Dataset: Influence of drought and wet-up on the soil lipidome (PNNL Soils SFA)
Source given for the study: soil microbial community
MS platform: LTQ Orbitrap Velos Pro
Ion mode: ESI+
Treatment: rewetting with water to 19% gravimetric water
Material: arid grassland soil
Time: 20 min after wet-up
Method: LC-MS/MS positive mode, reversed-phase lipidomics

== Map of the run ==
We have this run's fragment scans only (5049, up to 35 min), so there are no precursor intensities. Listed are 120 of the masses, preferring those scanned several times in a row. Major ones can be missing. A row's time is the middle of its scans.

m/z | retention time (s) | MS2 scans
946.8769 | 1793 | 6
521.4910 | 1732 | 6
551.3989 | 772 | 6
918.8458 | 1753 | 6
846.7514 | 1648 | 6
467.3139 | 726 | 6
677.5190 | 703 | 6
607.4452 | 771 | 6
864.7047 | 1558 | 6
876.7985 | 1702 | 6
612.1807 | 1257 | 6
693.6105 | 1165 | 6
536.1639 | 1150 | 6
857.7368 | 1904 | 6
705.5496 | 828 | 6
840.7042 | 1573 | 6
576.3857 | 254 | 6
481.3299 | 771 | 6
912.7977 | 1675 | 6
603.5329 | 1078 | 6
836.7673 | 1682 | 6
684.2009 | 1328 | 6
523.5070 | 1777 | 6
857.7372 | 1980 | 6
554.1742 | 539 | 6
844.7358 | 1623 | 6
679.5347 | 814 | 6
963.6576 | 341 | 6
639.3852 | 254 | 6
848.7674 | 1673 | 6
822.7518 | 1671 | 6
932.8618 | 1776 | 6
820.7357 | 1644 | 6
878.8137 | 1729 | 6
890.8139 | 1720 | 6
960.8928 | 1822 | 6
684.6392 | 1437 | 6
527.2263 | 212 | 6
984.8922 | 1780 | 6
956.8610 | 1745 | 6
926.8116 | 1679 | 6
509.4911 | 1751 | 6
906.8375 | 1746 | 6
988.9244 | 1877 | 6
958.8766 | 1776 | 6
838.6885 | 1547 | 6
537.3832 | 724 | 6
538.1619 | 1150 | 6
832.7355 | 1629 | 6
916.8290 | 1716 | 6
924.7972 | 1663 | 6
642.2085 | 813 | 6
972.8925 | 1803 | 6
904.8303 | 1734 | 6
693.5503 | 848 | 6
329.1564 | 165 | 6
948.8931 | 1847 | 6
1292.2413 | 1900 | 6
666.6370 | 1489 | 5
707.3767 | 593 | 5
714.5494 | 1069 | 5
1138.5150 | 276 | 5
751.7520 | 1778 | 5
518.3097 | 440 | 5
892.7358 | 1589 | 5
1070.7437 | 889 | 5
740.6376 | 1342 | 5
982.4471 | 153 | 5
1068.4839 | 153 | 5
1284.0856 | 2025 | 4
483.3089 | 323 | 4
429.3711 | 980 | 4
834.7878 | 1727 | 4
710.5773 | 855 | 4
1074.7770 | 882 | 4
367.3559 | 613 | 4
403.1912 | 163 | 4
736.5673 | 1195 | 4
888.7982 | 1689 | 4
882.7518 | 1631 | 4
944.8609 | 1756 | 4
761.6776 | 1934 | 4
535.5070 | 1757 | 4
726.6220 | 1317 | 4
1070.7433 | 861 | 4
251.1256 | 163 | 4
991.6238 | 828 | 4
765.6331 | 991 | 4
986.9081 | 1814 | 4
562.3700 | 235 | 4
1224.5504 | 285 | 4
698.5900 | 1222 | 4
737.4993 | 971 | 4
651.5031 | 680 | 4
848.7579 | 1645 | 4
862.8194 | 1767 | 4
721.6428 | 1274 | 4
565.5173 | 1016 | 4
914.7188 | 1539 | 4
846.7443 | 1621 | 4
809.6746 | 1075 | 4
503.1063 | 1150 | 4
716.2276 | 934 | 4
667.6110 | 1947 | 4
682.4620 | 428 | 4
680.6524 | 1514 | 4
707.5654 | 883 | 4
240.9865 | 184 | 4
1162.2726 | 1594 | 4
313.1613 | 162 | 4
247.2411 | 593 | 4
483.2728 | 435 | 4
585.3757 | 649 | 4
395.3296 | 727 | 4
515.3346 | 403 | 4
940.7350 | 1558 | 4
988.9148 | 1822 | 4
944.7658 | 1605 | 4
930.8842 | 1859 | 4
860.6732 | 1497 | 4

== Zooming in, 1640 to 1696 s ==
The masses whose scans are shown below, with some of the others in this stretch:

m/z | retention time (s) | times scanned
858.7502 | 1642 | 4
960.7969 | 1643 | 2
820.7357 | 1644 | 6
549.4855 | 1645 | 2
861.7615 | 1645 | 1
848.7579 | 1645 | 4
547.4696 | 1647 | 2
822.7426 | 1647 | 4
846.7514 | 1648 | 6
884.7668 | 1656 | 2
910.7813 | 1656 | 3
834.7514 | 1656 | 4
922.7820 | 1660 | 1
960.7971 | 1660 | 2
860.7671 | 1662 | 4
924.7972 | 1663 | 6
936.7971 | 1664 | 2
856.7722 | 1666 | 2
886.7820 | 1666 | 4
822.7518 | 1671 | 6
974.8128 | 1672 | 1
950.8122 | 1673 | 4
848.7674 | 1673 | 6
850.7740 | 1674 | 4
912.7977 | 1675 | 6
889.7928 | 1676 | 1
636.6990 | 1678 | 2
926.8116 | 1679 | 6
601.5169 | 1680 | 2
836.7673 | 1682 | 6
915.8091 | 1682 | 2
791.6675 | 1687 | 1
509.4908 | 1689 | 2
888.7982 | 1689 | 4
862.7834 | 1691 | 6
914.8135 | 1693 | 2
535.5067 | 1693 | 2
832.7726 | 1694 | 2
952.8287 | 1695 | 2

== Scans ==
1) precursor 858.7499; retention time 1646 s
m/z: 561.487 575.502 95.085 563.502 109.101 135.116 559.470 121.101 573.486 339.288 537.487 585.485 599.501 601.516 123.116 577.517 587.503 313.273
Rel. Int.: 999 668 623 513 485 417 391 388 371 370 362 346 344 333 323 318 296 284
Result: triacylglycerol; TG 51:4; C54H96O6; [M+NH4]+. Sum composition; the individual chains are not resolved.
Peak assignments: m/z 601.516 C39H69O4+; m/z 599.501 C39H67O4+; m/z 587.503 C38H67O4+; m/z 585.485 C38H65O4+; m/z 577.517 C37H69O4+; m/z 575.502 C37H67O4+; m/z 573.486 C37H65O4+; m/z 563.502 C36H67O4+; m/z 561.487 C36H65O4+; m/z 559.470 C36H63O4+; m/z 537.487 C34H65O4+; m/z 339.288 C21H39O3+; m/z 313.273 C19H37O3+; m/z 135.116 C10H15+; m/z 123.116 C9H15+; m/z 121.101 C9H13+; m/z 109.101 C8H13+; m/z 95.085 C7H11+

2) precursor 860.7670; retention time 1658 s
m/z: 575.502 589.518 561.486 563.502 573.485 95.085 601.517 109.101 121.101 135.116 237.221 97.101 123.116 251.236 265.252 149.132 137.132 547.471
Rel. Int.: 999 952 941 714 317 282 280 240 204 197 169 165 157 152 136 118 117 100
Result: Level 3: TG 51:3 | C54H98O6 | [M+NH4]+. Only the total of carbons and double bonds is known.
Peak assignments: m/z 601.517 C39H69O4+; m/z 589.518 C38H69O4+; m/z 575.502 C37H67O4+; m/z 573.485 C37H65O4+; m/z 563.502 C36H67O4+; m/z 561.486 C36H65O4+; m/z 547.471 C35H63O4+; m/z 265.252 C18H33O+; m/z 251.236 C17H31O+; m/z 237.221 C16H29O+; m/z 149.132 C11H17+; m/z 137.132 C10H17+; m/z 135.116 C10H15+; m/z 123.116 C9H15+; m/z 121.101 C9H13+; m/z 109.101 C8H13+; m/z 97.101 C7H13+; m/z 95.085 C7H11+

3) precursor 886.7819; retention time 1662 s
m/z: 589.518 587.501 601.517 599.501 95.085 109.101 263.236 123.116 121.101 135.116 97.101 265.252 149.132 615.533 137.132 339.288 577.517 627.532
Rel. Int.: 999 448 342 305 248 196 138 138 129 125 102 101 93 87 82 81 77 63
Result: Lipid: TG 53:4 (C56H100O6, [M+NH4]+).
Peak assignments: m/z 627.532 C41H71O4+; m/z 615.533 C40H71O4+; m/z 601.517 C39H69O4+; m/z 599.501 C39H67O4+; m/z 589.518 C38H69O4+; m/z 587.501 C38H67O4+; m/z 577.517 C37H69O4+; m/z 339.288 C21H39O3+; m/z 265.252 C18H33O+; m/z 263.236 C18H31O+; m/z 149.132 C11H17+; m/z 137.132 C10H17+; m/z 135.116 C10H15+; m/z 123.116 C9H15+; m/z 121.101 C9H13+; m/z 109.101 C8H13+; m/z 97.101 C7H13+; m/z 95.085 C7H11+

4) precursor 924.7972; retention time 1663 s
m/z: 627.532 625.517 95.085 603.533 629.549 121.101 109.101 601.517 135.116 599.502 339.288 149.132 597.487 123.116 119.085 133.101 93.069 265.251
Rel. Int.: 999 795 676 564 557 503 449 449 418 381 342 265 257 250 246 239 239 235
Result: Level 3: TG 56:6 | C59H102O6 | [M+NH4]+.
Peak assignments: m/z 629.549 C41H73O4+; m/z 627.532 C41H71O4+; m/z 625.517 C41H69O4+; m/z 603.533 C39H71O4+; m/z 601.517 C39H69O4+; m/z 599.502 C39H67O4+; m/z 597.487 C39H65O4+; m/z 339.288 C21H39O3+; m/z 265.251 C18H33O+; m/z 149.132 C11H17+; m/z 135.116 C10H15+; m/z 133.101 C10H13+; m/z 123.116 C9H15+; m/z 121.101 C9H13+; m/z 119.085 C9H11+; m/z 109.101 C8H13+; m/z 95.085 C7H11+; m/z 93.069 C7H9+

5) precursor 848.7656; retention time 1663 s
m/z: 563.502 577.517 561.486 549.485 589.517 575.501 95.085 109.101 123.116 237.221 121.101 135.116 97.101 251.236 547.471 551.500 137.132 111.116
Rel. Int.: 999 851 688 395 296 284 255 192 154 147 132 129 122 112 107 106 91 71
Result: Level 3: TG 50:2 | C53H98O6 | [M+NH4]+.
Peak assignments: m/z 589.517 C38H69O4+; m/z 577.517 C37H69O4+; m/z 575.501 C37H67O4+; m/z 563.502 C36H67O4+; m/z 561.486 C36H65O4+; m/z 551.500 C35H67O4+; m/z 549.485 C35H65O4+; m/z 547.471 C35H63O4+; m/z 251.236 C17H31O+; m/z 237.221 C16H29O+; m/z 137.132 C10H17+; m/z 135.116 C10H15+; m/z 123.116 C9H15+; m/z 121.101 C9H13+; m/z 111.116 C8H15+; m/z 109.101 C8H13+; m/z 97.101 C7H13+; m/z 95.085 C7H11+

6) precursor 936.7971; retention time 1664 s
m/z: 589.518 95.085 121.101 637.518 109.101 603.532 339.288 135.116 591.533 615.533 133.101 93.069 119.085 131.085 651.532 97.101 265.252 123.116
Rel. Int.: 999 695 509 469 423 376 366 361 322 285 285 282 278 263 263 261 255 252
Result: [M+NH4]+ of TG 57:7, C60H102O6 (rule-based lipid annotation). Sum composition; the individual chains are not resolved.
Peak assignments: m/z 651.532 C43H71O4+; m/z 637.518 C42H69O4+; m/z 615.533 C40H71O4+; m/z 603.532 C39H71O4+; m/z 591.533 C38H71O4+; m/z 589.518 C38H69O4+; m/z 339.288 C21H39O3+; m/z 265.252 C18H33O+; m/z 135.116 C10H15+; m/z 133.101 C10H13+; m/z 131.085 C10H11+; m/z 123.116 C9H15+; m/z 121.101 C9H13+; m/z 119.085 C9H11+; m/z 109.101 C8H13+; m/z 97.101 C7H13+; m/z 95.085 C7H11+; m/z 93.069 C7H9+

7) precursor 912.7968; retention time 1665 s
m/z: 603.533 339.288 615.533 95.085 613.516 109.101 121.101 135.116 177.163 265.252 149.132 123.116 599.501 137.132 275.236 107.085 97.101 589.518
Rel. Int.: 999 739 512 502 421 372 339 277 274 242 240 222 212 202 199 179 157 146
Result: Lipid: TG 55:5 (C58H102O6, [M+NH4]+).
Peak assignments: m/z 615.533 C40H71O4+; m/z 613.516 C40H69O4+; m/z 603.533 C39H71O4+; m/z 599.501 C39H67O4+; m/z 589.518 C38H69O4+; m/z 339.288 C21H39O3+; m/z 275.236 C19H31O+; m/z 265.252 C18H33O+; m/z 177.163 C13H21+; m/z 149.132 C11H17+; m/z 137.132 C10H17+; m/z 135.116 C10H15+; m/z 123.116 C9H15+; m/z 121.101 C9H13+; m/z 109.101 C8H13+; m/z 107.085 C8H11+; m/z 97.101 C7H13+; m/z 95.085 C7H11+

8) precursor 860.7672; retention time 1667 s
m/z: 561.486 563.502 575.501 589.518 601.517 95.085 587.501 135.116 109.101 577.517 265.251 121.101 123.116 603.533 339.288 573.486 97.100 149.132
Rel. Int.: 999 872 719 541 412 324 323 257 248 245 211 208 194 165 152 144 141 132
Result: triacylglycerol; TG 51:3; C54H98O6; [M+NH4]+.
Peak assignments: m/z 603.533 C39H71O4+; m/z 601.517 C39H69O4+; m/z 589.518 C38H69O4+; m/z 587.501 C38H67O4+; m/z 577.517 C37H69O4+; m/z 575.501 C37H67O4+; m/z 573.486 C37H65O4+; m/z 563.502 C36H67O4+; m/z 561.486 C36H65O4+; m/z 339.288 C21H39O3+; m/z 265.251 C18H33O+; m/z 149.132 C11H17+; m/z 135.116 C10H15+; m/z 123.116 C9H15+; m/z 121.101 C9H13+; m/z 109.101 C8H13+; m/z 97.100 C7H13+; m/z 95.085 C7H11+

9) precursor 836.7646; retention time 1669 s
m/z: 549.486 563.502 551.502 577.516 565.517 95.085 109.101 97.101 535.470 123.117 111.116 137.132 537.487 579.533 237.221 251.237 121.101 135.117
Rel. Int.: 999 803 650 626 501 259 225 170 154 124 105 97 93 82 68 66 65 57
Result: triacylglycerol; TG 49:1; C52H98O6; [M+NH4]+.
Peak assignments: m/z 579.533 C37H71O4+; m/z 577.516 C37H69O4+; m/z 565.517 C36H69O4+; m/z 563.502 C36H67O4+; m/z 551.502 C35H67O4+; m/z 549.486 C35H65O4+; m/z 537.487 C34H65O4+; m/z 535.470 C34H63O4+; m/z 251.237 C17H31O+; m/z 237.221 C16H29O+; m/z 137.132 C10H17+; m/z 135.117 C10H15+; m/z 123.117 C9H15+; m/z 121.101 C9H13+; m/z 111.116 C8H15+; m/z 109.101 C8H13+; m/z 97.101 C7H13+; m/z 95.085 C7H11+

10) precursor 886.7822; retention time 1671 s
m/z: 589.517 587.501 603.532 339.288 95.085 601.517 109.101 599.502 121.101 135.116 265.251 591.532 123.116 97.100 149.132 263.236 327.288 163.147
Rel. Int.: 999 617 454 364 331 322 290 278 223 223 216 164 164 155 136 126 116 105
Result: triacylglycerol; TG 53:4; C56H100O6; [M+NH4]+.
Peak assignments: m/z 603.532 C39H71O4+; m/z 601.517 C39H69O4+; m/z 599.502 C39H67O4+; m/z 591.532 C38H71O4+; m/z 589.517 C38H69O4+; m/z 587.501 C38H67O4+; m/z 339.288 C21H39O3+; m/z 327.288 C20H39O3+; m/z 265.251 C18H33O+; m/z 263.236 C18H31O+; m/z 163.147 C12H19+; m/z 149.132 C11H17+; m/z 135.116 C10H15+; m/z 123.116 C9H15+; m/z 121.101 C9H13+; m/z 109.101 C8H13+; m/z 97.100 C7H13+; m/z 95.085 C7H11+

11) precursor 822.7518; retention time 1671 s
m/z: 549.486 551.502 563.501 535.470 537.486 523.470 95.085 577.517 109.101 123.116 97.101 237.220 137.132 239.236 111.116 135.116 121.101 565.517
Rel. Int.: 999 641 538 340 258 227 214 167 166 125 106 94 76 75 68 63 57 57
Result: [M+NH4]+ of TG 48:1, C51H96O6 (rule-based lipid annotation).
Peak assignments: m/z 577.517 C37H69O4+; m/z 565.517 C36H69O4+; m/z 563.501 C36H67O4+; m/z 551.502 C35H67O4+; m/z 549.486 C35H65O4+; m/z 537.486 C34H65O4+; m/z 535.470 C34H63O4+; m/z 523.470 C33H63O4+; m/z 239.236 C16H31O+; m/z 237.220 C16H29O+; m/z 137.132 C10H17+; m/z 135.116 C10H15+; m/z 123.116 C9H15+; m/z 121.101 C9H13+; m/z 111.116 C8H15+; m/z 109.101 C8H13+; m/z 97.101 C7H13+; m/z 95.085 C7H11+

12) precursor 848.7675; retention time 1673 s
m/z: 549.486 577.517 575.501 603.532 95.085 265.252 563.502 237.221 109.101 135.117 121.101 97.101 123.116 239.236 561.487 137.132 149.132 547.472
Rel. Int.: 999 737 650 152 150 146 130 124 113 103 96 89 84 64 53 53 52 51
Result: [M+NH4]+ of TG 50:2, C53H98O6 (rule-based lipid annotation).
Peak assignments: m/z 603.532 C39H71O4+; m/z 577.517 C37H69O4+; m/z 575.501 C37H67O4+; m/z 563.502 C36H67O4+; m/z 561.487 C36H65O4+; m/z 549.486 C35H65O4+; m/z 547.472 C35H63O4+; m/z 265.252 C18H33O+; m/z 239.236 C16H31O+; m/z 237.221 C16H29O+; m/z 149.132 C11H17+; m/z 137.132 C10H17+; m/z 135.117 C10H15+; m/z 123.116 C9H15+; m/z 121.101 C9H13+; m/z 109.101 C8H13+; m/z 97.101 C7H13+; m/z 95.085 C7H11+

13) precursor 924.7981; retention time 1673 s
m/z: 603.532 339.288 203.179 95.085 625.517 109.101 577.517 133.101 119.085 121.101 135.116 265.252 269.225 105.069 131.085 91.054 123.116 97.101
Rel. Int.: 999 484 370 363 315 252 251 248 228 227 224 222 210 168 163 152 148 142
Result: triacylglycerol; TG 56:6; C59H102O6; [M+NH4]+.
Peak assignments: m/z 625.517 C41H69O4+; m/z 603.532 C39H71O4+; m/z 577.517 C37H69O4+; m/z 339.288 C21H39O3+; m/z 269.225 C20H29+; m/z 265.252 C18H33O+; m/z 203.179 C15H23+; m/z 135.116 C10H15+; m/z 133.101 C10H13+; m/z 131.085 C10H11+; m/z 123.116 C9H15+; m/z 121.101 C9H13+; m/z 119.085 C9H11+; m/z 109.101 C8H13+; m/z 105.069 C8H9+; m/z 97.101 C7H13+; m/z 95.085 C7H11+; m/z 91.054 C7H7+

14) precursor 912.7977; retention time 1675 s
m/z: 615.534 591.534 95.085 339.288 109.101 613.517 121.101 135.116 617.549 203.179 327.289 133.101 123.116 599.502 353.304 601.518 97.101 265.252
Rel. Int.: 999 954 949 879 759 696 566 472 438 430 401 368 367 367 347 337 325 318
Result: Lipid: TG 55:5 (C58H102O6, [M+NH4]+).
Peak assignments: m/z 617.549 C40H73O4+; m/z 615.534 C40H71O4+; m/z 613.517 C40H69O4+; m/z 601.518 C39H69O4+; m/z 599.502 C39H67O4+; m/z 591.534 C38H71O4+; m/z 353.304 C22H41O3+; m/z 339.288 C21H39O3+; m/z 327.289 C20H39O3+; m/z 265.252 C18H33O+; m/z 203.179 C15H23+; m/z 135.116 C10H15+; m/z 133.101 C10H13+; m/z 123.116 C9H15+; m/z 121.101 C9H13+; m/z 109.101 C8H13+; m/z 97.101 C7H13+; m/z 95.085 C7H11+

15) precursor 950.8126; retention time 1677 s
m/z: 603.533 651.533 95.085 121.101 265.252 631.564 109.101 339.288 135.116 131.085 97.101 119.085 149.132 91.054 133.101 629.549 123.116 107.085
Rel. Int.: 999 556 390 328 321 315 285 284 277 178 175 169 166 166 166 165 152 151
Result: Level 3: TG 58:7 | C61H104O6 | [M+NH4]+.
Peak assignments: m/z 651.533 C43H71O4+; m/z 631.564 C41H75O4+; m/z 629.549 C41H73O4+; m/z 603.533 C39H71O4+; m/z 339.288 C21H39O3+; m/z 265.252 C18H33O+; m/z 149.132 C11H17+; m/z 135.116 C10H15+; m/z 133.101 C10H13+; m/z 131.085 C10H11+; m/z 123.116 C9H15+; m/z 121.101 C9H13+; m/z 119.085 C9H11+; m/z 109.101 C8H13+; m/z 107.085 C8H11+; m/z 97.101 C7H13+; m/z 95.085 C7H11+; m/z 91.054 C7H7+

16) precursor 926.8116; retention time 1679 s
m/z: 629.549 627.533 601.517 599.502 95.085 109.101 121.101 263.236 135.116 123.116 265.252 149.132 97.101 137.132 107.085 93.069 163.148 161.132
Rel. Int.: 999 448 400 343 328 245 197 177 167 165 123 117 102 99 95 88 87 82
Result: [M+NH4]+ of TG 56:5, C59H104O6 (rule-based lipid annotation). Only the total of carbons and double bonds is known.
Peak assignments: m/z 629.549 C41H73O4+; m/z 627.533 C41H71O4+; m/z 601.517 C39H69O4+; m/z 599.502 C39H67O4+; m/z 265.252 C18H33O+; m/z 263.236 C18H31O+; m/z 163.148 C12H19+; m/z 161.132 C12H17+; m/z 149.132 C11H17+; m/z 137.132 C10H17+; m/z 135.116 C10H15+; m/z 123.116 C9H15+; m/z 121.101 C9H13+; m/z 109.101 C8H13+; m/z 107.085 C8H11+; m/z 97.101 C7H13+; m/z 95.085 C7H11+; m/z 93.069 C7H9+

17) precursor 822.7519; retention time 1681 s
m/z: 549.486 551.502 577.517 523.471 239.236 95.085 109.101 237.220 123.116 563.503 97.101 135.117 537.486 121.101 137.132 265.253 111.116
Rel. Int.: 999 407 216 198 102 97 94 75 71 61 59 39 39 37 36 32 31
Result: [M+NH4]+ of TG 48:1, C51H96O6 (rule-based lipid annotation).
Peak assignments: m/z 577.517 C37H69O4+; m/z 563.503 C36H67O4+; m/z 551.502 C35H67O4+; m/z 549.486 C35H65O4+; m/z 523.471 C33H63O4+; m/z 239.236 C16H31O+; m/z 237.220 C16H29O+; m/z 123.116 C9H15+; m/z 109.101 C8H13+; m/z 97.101 C7H13+; m/z 95.085 C7H11+

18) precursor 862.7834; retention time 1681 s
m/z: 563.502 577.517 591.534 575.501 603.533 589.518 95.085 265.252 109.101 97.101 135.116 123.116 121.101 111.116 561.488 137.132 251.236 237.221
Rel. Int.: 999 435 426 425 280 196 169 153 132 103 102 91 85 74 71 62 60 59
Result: Level 3: TG 51:2 | C54H100O6 | [M+NH4]+.
Peak assignments: m/z 603.533 C39H71O4+; m/z 591.534 C38H71O4+; m/z 589.518 C38H69O4+; m/z 577.517 C37H69O4+; m/z 575.501 C37H67O4+; m/z 563.502 C36H67O4+; m/z 561.488 C36H65O4+; m/z 265.252 C18H33O+; m/z 251.236 C17H31O+; m/z 237.221 C16H29O+; m/z 137.132 C10H17+; m/z 135.116 C10H15+; m/z 123.116 C9H15+; m/z 121.101 C9H13+; m/z 111.116 C8H15+; m/z 109.101 C8H13+; m/z 97.101 C7H13+; m/z 95.085 C7H11+

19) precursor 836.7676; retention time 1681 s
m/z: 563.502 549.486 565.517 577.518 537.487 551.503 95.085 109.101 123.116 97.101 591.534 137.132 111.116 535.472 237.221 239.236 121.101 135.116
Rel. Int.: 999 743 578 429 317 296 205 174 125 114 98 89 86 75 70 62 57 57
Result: [M+NH4]+ of TG 49:1, C52H98O6 (rule-based lipid annotation). Only the total of carbons and double bonds is known.
Peak assignments: m/z 591.534 C38H71O4+; m/z 577.518 C37H69O4+; m/z 565.517 C36H69O4+; m/z 563.502 C36H67O4+; m/z 551.503 C35H67O4+; m/z 549.486 C35H65O4+; m/z 537.487 C34H65O4+; m/z 535.472 C34H63O4+; m/z 239.236 C16H31O+; m/z 237.221 C16H29O+; m/z 137.132 C10H17+; m/z 135.116 C10H15+; m/z 123.116 C9H15+; m/z 121.101 C9H13+; m/z 111.116 C8H15+; m/z 109.101 C8H13+; m/z 97.101 C7H13+; m/z 95.085 C7H11+

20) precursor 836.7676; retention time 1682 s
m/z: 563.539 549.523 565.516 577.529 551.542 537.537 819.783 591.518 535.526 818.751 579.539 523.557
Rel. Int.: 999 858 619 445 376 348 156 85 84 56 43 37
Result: Ion formula probably C52H102NO6+.
Peak assignments: m/z 565.516 C36H69O4+; m/z 563.539 C37H71O3+; m/z 549.523 C36H69O3+

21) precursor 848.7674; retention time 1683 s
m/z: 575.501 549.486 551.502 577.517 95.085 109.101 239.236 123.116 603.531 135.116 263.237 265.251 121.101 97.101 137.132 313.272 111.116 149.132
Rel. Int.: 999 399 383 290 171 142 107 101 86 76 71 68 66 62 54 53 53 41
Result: triacylglycerol; TG 50:2; C53H98O6; [M+NH4]+.
Peak assignments: m/z 603.531 C39H71O4+; m/z 577.517 C37H69O4+; m/z 575.501 C37H67O4+; m/z 551.502 C35H67O4+; m/z 549.486 C35H65O4+; m/z 313.272 C19H37O3+; m/z 265.251 C18H33O+; m/z 263.237 C18H31O+; m/z 239.236 C16H31O+; m/z 149.132 C11H17+; m/z 137.132 C10H17+; m/z 135.116 C10H15+; m/z 123.116 C9H15+; m/z 121.101 C9H13+; m/z 111.116 C8H15+; m/z 109.101 C8H13+; m/z 97.101 C7H13+; m/z 95.085 C7H11+

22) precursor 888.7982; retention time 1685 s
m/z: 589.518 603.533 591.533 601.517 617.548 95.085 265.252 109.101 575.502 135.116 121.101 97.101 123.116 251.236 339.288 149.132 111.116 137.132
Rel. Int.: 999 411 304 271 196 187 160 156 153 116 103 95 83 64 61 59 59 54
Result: triacylglycerol; TG 53:3; C56H102O6; [M+NH4]+.
Peak assignments: m/z 617.548 C40H73O4+; m/z 603.533 C39H71O4+; m/z 601.517 C39H69O4+; m/z 591.533 C38H71O4+; m/z 589.518 C38H69O4+; m/z 575.502 C37H67O4+; m/z 339.288 C21H39O3+; m/z 265.252 C18H33O+; m/z 251.236 C17H31O+; m/z 149.132 C11H17+; m/z 137.132 C10H17+; m/z 135.116 C10H15+; m/z 123.116 C9H15+; m/z 121.101 C9H13+; m/z 111.116 C8H15+; m/z 109.101 C8H13+; m/z 97.101 C7H13+; m/z 95.085 C7H11+

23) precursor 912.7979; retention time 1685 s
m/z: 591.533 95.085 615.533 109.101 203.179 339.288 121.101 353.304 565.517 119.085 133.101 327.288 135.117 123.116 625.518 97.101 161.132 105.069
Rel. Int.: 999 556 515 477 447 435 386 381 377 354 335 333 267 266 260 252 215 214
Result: [M+NH4]+ of TG 55:5, C58H102O6 (rule-based lipid annotation).
Peak assignments: m/z 625.518 C41H69O4+; m/z 615.533 C40H71O4+; m/z 591.533 C38H71O4+; m/z 565.517 C36H69O4+; m/z 353.304 C22H41O3+; m/z 339.288 C21H39O3+; m/z 327.288 C20H39O3+; m/z 203.179 C15H23+; m/z 161.132 C12H17+; m/z 135.117 C10H15+; m/z 133.101 C10H13+; m/z 123.116 C9H15+; m/z 121.101 C9H13+; m/z 119.085 C9H11+; m/z 109.101 C8H13+; m/z 105.069 C8H9+; m/z 97.101 C7H13+; m/z 95.085 C7H11+

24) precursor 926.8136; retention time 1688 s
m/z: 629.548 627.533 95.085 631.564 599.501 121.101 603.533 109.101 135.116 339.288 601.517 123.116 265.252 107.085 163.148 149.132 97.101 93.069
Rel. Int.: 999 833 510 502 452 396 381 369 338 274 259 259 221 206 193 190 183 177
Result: Level 3: TG 56:5 | C59H104O6 | [M+NH4]+.
Peak assignments: m/z 631.564 C41H75O4+; m/z 629.548 C41H73O4+; m/z 627.533 C41H71O4+; m/z 603.533 C39H71O4+; m/z 601.517 C39H69O4+; m/z 599.501 C39H67O4+; m/z 339.288 C21H39O3+; m/z 265.252 C18H33O+; m/z 163.148 C12H19+; m/z 149.132 C11H17+; m/z 135.116 C10H15+; m/z 123.116 C9H15+; m/z 121.101 C9H13+; m/z 109.101 C8H13+; m/z 107.085 C8H11+; m/z 97.101 C7H13+; m/z 95.085 C7H11+; m/z 93.069 C7H9+

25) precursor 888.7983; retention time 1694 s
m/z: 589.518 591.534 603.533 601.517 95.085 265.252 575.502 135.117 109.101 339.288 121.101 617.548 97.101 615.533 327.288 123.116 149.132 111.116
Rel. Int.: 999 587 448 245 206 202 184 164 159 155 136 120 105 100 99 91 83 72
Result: Level 3: TG 53:3 | C56H102O6 | [M+NH4]+.
Peak assignments: m/z 617.548 C40H73O4+; m/z 615.533 C40H71O4+; m/z 603.533 C39H71O4+; m/z 601.517 C39H69O4+; m/z 591.534 C38H71O4+; m/z 589.518 C38H69O4+; m/z 575.502 C37H67O4+; m/z 339.288 C21H39O3+; m/z 327.288 C20H39O3+; m/z 265.252 C18H33O+; m/z 149.132 C11H17+; m/z 135.117 C10H15+; m/z 123.116 C9H15+; m/z 121.101 C9H13+; m/z 111.116 C8H15+; m/z 109.101 C8H13+; m/z 97.101 C7H13+; m/z 95.085 C7H11+

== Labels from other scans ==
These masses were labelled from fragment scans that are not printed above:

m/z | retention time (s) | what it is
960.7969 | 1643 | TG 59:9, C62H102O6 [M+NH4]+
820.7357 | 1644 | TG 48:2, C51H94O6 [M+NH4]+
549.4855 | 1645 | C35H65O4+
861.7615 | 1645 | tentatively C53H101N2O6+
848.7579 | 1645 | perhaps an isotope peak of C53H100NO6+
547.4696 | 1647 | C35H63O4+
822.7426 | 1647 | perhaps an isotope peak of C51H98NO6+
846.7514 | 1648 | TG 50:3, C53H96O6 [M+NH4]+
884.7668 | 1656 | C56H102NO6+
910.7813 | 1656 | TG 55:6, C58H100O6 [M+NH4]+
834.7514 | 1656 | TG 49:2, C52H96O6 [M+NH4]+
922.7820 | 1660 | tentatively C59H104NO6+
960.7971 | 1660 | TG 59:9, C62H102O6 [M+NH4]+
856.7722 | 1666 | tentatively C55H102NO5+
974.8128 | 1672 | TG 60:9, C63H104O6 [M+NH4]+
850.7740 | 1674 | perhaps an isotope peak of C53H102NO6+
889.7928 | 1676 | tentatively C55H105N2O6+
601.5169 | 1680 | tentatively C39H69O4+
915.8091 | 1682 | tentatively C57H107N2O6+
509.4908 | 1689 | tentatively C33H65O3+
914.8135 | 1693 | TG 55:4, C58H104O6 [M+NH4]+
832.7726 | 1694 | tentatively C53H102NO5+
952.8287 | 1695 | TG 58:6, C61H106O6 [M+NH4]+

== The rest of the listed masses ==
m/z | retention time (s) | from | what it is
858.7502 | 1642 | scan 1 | TG 51:4, C54H96O6 [M+NH4]+
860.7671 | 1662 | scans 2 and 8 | TG 51:3, C54H98O6 [M+NH4]+
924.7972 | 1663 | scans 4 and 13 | TG 56:6, C59H102O6 [M+NH4]+
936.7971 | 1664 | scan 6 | TG 57:7, C60H102O6 [M+NH4]+
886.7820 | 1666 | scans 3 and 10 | TG 53:4, C56H100O6 [M+NH4]+
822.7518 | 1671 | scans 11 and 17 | TG 48:1, C51H96O6 [M+NH4]+
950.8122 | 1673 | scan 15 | TG 58:7, C61H104O6 [M+NH4]+
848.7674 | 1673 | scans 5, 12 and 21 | TG 50:2, C53H98O6 [M+NH4]+
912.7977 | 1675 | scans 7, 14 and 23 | TG 55:5, C58H102O6 [M+NH4]+
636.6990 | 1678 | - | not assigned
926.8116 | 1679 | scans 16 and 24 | TG 56:5, C59H104O6 [M+NH4]+
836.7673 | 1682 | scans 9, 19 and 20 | TG 49:1, C52H98O6 [M+NH4]+
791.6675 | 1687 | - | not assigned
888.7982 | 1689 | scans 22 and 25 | TG 53:3, C56H102O6 [M+NH4]+
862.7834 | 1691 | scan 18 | TG 51:2, C54H100O6 [M+NH4]+
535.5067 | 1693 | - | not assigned